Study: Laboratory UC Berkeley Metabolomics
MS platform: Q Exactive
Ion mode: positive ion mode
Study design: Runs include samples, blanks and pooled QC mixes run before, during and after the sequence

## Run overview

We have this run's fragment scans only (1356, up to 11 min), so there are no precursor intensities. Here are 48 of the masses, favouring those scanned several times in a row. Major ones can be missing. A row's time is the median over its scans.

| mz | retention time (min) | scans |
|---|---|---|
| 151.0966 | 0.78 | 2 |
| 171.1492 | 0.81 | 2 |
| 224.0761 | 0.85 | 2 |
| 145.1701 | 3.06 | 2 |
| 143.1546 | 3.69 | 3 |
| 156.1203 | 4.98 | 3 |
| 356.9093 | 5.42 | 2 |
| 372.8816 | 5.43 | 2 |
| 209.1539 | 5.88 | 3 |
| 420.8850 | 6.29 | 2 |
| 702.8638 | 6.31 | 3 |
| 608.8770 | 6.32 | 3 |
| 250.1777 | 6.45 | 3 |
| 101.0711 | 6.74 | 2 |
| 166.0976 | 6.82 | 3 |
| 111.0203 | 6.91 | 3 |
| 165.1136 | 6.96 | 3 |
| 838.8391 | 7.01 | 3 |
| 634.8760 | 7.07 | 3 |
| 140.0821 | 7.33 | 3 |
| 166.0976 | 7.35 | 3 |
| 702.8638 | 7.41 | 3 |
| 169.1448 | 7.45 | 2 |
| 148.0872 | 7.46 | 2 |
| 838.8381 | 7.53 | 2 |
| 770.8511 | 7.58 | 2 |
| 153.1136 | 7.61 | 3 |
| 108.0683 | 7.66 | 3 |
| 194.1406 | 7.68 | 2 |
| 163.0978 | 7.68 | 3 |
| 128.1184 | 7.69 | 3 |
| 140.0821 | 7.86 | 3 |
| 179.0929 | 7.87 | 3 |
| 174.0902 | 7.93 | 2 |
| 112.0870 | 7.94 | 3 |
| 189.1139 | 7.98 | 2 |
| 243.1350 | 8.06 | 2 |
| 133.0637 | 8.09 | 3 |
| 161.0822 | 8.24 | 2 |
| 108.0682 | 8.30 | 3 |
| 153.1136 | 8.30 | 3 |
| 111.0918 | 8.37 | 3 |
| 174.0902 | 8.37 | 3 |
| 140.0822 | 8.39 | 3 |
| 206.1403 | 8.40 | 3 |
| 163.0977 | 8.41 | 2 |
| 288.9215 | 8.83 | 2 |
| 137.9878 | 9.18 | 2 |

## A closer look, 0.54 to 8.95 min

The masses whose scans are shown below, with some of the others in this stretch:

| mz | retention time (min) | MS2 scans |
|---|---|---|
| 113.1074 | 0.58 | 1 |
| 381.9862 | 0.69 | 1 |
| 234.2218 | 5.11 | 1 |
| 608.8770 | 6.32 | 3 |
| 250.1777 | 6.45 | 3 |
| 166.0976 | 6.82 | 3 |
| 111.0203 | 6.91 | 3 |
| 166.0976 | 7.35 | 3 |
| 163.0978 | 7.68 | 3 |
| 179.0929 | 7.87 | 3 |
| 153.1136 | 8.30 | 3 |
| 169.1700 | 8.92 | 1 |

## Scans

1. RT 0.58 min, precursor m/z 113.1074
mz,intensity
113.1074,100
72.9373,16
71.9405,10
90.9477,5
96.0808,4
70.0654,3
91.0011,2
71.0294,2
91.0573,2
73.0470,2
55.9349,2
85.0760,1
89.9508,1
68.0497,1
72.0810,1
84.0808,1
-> Ion C6H13N2+, likely [M+H]+ of C6H12N2; structure open.

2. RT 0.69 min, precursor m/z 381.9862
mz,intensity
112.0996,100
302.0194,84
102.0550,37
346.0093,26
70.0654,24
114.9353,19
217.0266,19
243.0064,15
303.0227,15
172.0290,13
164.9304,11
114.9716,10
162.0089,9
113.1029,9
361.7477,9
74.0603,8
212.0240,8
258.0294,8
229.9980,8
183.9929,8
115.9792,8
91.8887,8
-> Reads as iron adduct ion (FeC13H12NO9+).

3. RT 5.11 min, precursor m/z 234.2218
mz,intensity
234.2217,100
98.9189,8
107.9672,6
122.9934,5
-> Ion formula probably C16H28N+.

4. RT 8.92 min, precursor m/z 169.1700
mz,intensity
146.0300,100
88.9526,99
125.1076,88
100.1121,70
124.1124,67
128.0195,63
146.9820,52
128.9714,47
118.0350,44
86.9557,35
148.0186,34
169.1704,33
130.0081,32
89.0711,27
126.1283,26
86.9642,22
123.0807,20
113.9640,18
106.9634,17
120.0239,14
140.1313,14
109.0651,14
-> Ion formula probably C10H21N2+. This spectrum alone may not be enough to confirm it. Some main peaks are unassigned, so the spectrum may be mixed.

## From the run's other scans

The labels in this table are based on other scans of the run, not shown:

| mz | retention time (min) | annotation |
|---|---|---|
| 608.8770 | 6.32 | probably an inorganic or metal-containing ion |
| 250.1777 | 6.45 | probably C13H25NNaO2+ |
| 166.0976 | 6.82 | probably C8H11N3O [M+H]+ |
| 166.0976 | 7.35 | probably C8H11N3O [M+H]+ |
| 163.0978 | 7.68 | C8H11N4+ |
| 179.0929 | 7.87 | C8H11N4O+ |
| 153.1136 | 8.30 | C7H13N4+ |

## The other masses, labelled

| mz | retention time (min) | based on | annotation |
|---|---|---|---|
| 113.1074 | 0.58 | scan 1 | probably C6H12N2 [M+H]+ |
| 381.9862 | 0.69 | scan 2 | probably an iron adduct ion |
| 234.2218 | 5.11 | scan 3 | tentatively C16H28N+ |
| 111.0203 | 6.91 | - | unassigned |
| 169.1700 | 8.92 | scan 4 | tentatively C10H21N2+ (the spectrum may be mixed) |